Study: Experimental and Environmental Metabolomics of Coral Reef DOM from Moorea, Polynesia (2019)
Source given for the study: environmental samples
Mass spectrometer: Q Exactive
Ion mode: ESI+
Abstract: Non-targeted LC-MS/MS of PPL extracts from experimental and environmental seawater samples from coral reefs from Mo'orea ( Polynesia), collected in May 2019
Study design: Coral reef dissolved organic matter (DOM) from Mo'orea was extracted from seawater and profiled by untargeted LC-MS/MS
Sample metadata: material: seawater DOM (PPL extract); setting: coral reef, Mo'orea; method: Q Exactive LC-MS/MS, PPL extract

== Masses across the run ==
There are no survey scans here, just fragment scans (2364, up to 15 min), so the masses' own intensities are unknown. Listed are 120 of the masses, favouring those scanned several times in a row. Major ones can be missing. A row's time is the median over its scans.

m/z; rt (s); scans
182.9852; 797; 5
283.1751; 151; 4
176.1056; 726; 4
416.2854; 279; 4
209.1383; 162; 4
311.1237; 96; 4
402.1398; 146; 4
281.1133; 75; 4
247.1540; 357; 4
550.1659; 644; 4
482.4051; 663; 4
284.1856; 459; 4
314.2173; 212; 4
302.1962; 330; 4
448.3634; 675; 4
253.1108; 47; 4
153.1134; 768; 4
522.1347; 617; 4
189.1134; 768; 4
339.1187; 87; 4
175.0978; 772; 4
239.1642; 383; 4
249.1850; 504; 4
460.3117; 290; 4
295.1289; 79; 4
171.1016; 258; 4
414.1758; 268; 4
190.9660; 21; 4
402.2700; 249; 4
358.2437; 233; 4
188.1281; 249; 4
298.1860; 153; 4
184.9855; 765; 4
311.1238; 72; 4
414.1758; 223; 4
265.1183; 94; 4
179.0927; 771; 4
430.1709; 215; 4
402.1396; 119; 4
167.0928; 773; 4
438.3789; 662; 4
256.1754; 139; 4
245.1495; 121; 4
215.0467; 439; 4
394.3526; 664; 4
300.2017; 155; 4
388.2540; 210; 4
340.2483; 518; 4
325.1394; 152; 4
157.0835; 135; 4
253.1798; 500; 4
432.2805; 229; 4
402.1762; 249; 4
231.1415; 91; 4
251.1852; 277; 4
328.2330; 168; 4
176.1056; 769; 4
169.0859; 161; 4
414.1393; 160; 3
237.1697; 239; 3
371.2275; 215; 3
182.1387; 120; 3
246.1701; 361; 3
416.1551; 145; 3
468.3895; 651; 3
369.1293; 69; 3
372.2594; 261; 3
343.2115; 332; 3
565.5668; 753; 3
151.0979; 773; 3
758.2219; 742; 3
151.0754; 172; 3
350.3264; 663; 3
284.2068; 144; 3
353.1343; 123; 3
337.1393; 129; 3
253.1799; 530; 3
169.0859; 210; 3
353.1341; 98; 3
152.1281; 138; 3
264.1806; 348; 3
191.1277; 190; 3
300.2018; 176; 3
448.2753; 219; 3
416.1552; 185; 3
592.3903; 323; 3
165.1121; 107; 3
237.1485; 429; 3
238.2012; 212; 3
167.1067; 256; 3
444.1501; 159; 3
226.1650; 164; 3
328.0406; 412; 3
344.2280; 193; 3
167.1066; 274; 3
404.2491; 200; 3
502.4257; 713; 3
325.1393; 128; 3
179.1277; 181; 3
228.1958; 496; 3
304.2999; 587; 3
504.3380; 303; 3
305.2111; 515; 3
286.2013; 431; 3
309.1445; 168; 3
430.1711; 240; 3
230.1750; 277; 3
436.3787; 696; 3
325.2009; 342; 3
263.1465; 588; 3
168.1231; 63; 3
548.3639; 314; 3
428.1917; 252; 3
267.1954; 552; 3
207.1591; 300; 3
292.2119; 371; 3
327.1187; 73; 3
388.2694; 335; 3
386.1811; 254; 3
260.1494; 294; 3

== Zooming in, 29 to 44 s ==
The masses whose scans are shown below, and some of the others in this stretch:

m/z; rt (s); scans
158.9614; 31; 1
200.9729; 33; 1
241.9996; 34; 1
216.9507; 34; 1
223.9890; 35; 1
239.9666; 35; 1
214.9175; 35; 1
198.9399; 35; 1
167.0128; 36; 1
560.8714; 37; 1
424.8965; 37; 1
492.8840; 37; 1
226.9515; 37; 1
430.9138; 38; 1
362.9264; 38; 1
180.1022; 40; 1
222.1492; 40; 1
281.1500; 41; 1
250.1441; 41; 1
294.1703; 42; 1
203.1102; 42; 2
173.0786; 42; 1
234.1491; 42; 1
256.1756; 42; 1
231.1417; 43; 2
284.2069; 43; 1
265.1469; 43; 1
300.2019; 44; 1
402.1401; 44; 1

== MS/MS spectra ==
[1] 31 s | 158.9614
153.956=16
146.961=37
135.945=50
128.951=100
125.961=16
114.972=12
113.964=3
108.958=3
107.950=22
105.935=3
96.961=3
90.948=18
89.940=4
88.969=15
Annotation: Likely salt cluster ion.

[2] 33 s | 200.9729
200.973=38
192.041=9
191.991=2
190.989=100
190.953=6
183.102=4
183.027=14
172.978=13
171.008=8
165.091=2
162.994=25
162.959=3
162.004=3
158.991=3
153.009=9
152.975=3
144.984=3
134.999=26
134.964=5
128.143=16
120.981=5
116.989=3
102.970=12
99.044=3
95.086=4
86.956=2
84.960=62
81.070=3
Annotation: Reads as calcium adduct ion (CaC8H3NO3+).

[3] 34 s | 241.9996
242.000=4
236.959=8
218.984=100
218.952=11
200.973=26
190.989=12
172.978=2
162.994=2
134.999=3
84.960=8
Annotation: Likely inorganic or metal-containing ion.

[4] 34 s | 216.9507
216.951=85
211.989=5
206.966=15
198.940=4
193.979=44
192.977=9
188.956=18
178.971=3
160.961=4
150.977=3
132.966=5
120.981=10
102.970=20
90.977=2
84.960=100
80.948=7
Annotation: Likely inorganic or metal-containing ion.

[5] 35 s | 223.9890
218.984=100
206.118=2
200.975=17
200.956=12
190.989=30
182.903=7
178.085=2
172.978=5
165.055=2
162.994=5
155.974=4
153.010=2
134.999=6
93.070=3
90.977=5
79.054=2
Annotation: Likely metal adduct ion.

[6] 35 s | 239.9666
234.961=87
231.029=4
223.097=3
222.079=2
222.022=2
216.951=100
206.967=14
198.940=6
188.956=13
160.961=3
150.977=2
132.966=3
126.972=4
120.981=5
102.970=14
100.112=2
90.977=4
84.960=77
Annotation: Likely inorganic or metal-containing ion.

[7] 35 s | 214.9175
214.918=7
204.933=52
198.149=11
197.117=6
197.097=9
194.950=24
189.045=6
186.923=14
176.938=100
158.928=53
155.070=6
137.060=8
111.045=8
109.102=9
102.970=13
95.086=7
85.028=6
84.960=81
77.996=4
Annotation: Likely inorganic or metal-containing ion.

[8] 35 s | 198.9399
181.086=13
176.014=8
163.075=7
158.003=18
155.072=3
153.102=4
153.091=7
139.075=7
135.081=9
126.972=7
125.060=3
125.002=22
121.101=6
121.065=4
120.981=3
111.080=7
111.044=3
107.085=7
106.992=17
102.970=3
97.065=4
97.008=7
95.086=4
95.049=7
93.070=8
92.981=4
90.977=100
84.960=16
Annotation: Likely inorganic or metal-containing ion. This scan alone may not settle the call.

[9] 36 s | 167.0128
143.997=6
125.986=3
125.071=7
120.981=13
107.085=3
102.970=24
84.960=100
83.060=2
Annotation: Likely inorganic or metal-containing ion.

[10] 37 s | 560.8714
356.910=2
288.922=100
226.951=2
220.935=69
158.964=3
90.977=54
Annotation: Likely inorganic or metal-containing ion.

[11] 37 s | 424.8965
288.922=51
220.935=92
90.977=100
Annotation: Likely inorganic or metal-containing ion. This scan alone may not settle the call.

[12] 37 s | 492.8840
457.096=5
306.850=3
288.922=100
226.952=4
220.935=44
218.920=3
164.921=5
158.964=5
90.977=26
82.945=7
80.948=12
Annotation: Likely inorganic or metal-containing ion.

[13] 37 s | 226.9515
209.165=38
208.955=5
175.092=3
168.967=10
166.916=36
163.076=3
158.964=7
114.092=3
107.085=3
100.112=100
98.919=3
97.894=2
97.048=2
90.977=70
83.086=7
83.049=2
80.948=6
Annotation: Likely salt cluster ion. This scan alone may not settle the call.

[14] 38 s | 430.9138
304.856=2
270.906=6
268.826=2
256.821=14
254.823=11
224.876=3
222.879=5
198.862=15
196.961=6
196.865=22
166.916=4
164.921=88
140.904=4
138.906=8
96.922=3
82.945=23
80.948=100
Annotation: Likely salt cluster ion.

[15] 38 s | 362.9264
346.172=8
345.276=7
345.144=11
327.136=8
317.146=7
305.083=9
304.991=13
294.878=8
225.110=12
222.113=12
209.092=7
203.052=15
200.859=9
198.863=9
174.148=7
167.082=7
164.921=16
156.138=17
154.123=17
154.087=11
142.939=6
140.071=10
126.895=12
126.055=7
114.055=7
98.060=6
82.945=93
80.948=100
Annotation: Likely salt cluster ion.

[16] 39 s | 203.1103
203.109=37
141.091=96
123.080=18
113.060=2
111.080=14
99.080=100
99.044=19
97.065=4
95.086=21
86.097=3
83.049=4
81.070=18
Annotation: Best ion formula, uncertain: C10H19O2S+.
Peaks:
m/z 81.070 C6H9+
m/z 95.086 C7H11+
m/z 97.065 C6H9O+
m/z 99.044 C5H7O2+
m/z 99.080 C6H11O+
m/z 111.080 C7H11O+ (loss of C3H8OS)
m/z 123.080 C8H11O+
m/z 141.091 C8H13O2+ (loss of C2H6S)
m/z 203.109 C10H19O2S+ precursor

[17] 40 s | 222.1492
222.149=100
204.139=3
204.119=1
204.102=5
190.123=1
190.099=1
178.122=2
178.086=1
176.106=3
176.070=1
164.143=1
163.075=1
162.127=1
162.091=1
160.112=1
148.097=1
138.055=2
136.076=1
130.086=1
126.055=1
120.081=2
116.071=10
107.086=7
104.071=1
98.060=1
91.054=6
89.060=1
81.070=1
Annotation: Best ion formula, uncertain: C13H20NO2+.
Peaks:
m/z 81.070 C6H9+
m/z 91.054 C7H7+
m/z 98.060 C5H8NO+
m/z 104.071 C4H10NO2+
m/z 107.086 C8H11+
m/z 116.071 C5H10NO2+
m/z 120.081 C8H10N+
m/z 126.055 C6H8NO2+ (loss of C7H12)
m/z 130.086 C6H12NO2+ (loss of C7H8)
m/z 136.076 C8H10NO+ (loss of C5H10O)
m/z 138.055 C7H8NO2+ (loss of C6H12)
m/z 160.112 C11H14N+ (loss of C2H6O2)
m/z 162.091 C10H12NO+ (loss of C3H8O)
m/z 162.127 C11H16N+ (loss of C2H4O2)
m/z 163.075 C10H11O2+ (loss of C3H9N)
m/z 164.143 C11H18N+ (loss of C2H2O2)
m/z 176.106 C11H14NO+ (loss of C2H6O)
m/z 178.086 C10H12NO2+ (loss of C3H8)
m/z 178.122 C11H16NO+ (loss of C2H4O)
m/z 190.123 C12H16NO+ (loss of CH4O)
m/z 204.139 C13H18NO+ (loss of H2O)
m/z 222.149 C13H20NO2+ precursor

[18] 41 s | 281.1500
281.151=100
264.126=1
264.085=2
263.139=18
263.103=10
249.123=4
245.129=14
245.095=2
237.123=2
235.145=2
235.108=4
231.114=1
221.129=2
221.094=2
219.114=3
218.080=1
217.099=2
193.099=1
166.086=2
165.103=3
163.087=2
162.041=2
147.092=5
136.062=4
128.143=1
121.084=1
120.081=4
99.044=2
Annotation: The ion is C14H21N2O4+. This scan alone may not settle the call.
Peaks:
m/z 99.044 C5H7O2+
m/z 120.081 C8H10N+
m/z 128.143 C8H18N+
m/z 147.092 C9H11N2+
m/z 163.087 C9H11N2O+
m/z 165.103 C9H13N2O+
m/z 166.086 C9H12NO2+
m/z 221.129 C12H17N2O2+ (loss of C2H4O2)
m/z 231.114 C13H15N2O2+
m/z 235.108 C12H15N2O3+ (loss of C2H6O)
m/z 235.145 C13H19N2O2+ (loss of CH2O2)
m/z 237.123 C12H17N2O3+ (loss of C2H4O)
m/z 245.129 C14H17N2O2+ (loss of 2 H2O)
m/z 249.123 C13H17N2O3+ (loss of CH4O)
m/z 263.139 C14H19N2O3+ (loss of H2O)
m/z 281.151 C14H21N2O4+ precursor

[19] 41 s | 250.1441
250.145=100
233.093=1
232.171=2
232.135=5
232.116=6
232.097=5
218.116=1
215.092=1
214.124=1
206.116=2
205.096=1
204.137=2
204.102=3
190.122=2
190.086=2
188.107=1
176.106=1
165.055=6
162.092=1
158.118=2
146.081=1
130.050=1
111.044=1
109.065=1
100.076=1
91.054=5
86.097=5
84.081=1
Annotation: Best ion formula, uncertain: C14H20NO3+.
Peaks:
m/z 84.081 C5H10N+
m/z 86.097 C5H12N+
m/z 91.054 C7H7+
m/z 100.076 C5H10NO+
m/z 109.065 C7H9O+
m/z 111.044 C6H7O2+
m/z 130.050 C5H8NO3+
m/z 146.081 C6H12NO3+
m/z 158.118 C8H16NO2+ (loss of C6H4O)
m/z 162.092 C10H12NO+ (loss of C4H8O2)
m/z 165.055 C9H9O3+ (loss of C5H11N)
m/z 176.106 C11H14NO+ (loss of C3H6O2)
m/z 188.107 C12H14NO+ (loss of C2H6O2)
m/z 190.086 C11H12NO2+ (loss of C3H8O)
m/z 190.122 C12H16NO+ (loss of C2H4O2)
m/z 204.102 C12H14NO2+ (loss of C2H6O)
m/z 250.145 C14H20NO3+ precursor

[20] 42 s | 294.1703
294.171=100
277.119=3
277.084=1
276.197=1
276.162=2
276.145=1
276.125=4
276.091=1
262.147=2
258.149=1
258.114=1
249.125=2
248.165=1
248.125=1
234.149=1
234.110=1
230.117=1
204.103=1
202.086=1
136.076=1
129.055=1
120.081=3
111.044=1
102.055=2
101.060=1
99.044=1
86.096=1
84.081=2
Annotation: The ion is C16H24NO4+.
Peaks:
m/z 84.081 C5H10N+
m/z 86.096 C5H12N+
m/z 99.044 C5H7O2+
m/z 101.060 C5H9O2+
m/z 102.055 C4H8NO2+
m/z 111.044 C6H7O2+
m/z 120.081 C8H10N+
m/z 129.055 C6H9O3+
m/z 136.076 C8H10NO+
m/z 204.103 C12H14NO2+ (loss of C4H10O2)
m/z 230.117 C14H16NO2+
m/z 234.149 C14H20NO2+ (loss of C2H4O2)
m/z 248.165 C15H22NO2+ (loss of CH2O2)
m/z 258.149 C16H20NO2+ (loss of 2 H2O)
m/z 294.171 C16H24NO4+ precursor

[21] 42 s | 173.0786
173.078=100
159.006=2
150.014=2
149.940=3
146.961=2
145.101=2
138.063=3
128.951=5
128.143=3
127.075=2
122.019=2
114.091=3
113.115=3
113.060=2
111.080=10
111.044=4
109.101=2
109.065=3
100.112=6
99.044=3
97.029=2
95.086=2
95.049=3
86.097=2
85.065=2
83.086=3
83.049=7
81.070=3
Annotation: Low-mass fragments fit 99.044 C5H7O2+, 97.029 C5H5O2+.

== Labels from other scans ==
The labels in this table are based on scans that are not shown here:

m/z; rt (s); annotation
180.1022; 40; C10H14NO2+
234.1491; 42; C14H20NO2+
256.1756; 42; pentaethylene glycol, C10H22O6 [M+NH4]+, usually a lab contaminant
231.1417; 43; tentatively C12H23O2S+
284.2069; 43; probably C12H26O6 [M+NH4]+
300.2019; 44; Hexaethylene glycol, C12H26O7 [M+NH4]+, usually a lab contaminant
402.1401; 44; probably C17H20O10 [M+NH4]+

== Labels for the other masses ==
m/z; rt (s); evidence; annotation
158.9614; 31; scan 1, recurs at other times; probably a salt cluster ion (perhaps background, or a peak's tail)
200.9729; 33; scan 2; probably a calcium adduct ion
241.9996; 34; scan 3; probably an inorganic or metal-containing ion
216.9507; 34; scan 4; probably an inorganic or metal-containing ion
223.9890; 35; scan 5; probably a metal adduct ion
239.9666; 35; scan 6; probably an inorganic or metal-containing ion
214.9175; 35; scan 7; probably an inorganic or metal-containing ion
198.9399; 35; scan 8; probably an inorganic or metal-containing ion
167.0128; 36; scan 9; probably an inorganic or metal-containing ion
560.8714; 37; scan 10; probably an inorganic or metal-containing ion
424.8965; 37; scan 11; probably an inorganic or metal-containing ion
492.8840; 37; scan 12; probably an inorganic or metal-containing ion
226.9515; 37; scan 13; probably a salt cluster ion
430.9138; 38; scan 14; probably a salt cluster ion
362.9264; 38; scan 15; probably a salt cluster ion
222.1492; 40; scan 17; tentatively C13H20NO2+
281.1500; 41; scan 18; probably C14H21N2O4+
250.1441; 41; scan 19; tentatively C14H20NO3+
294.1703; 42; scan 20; C16H24NO4+
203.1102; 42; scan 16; tentatively C10H19O2S+
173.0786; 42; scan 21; unknown
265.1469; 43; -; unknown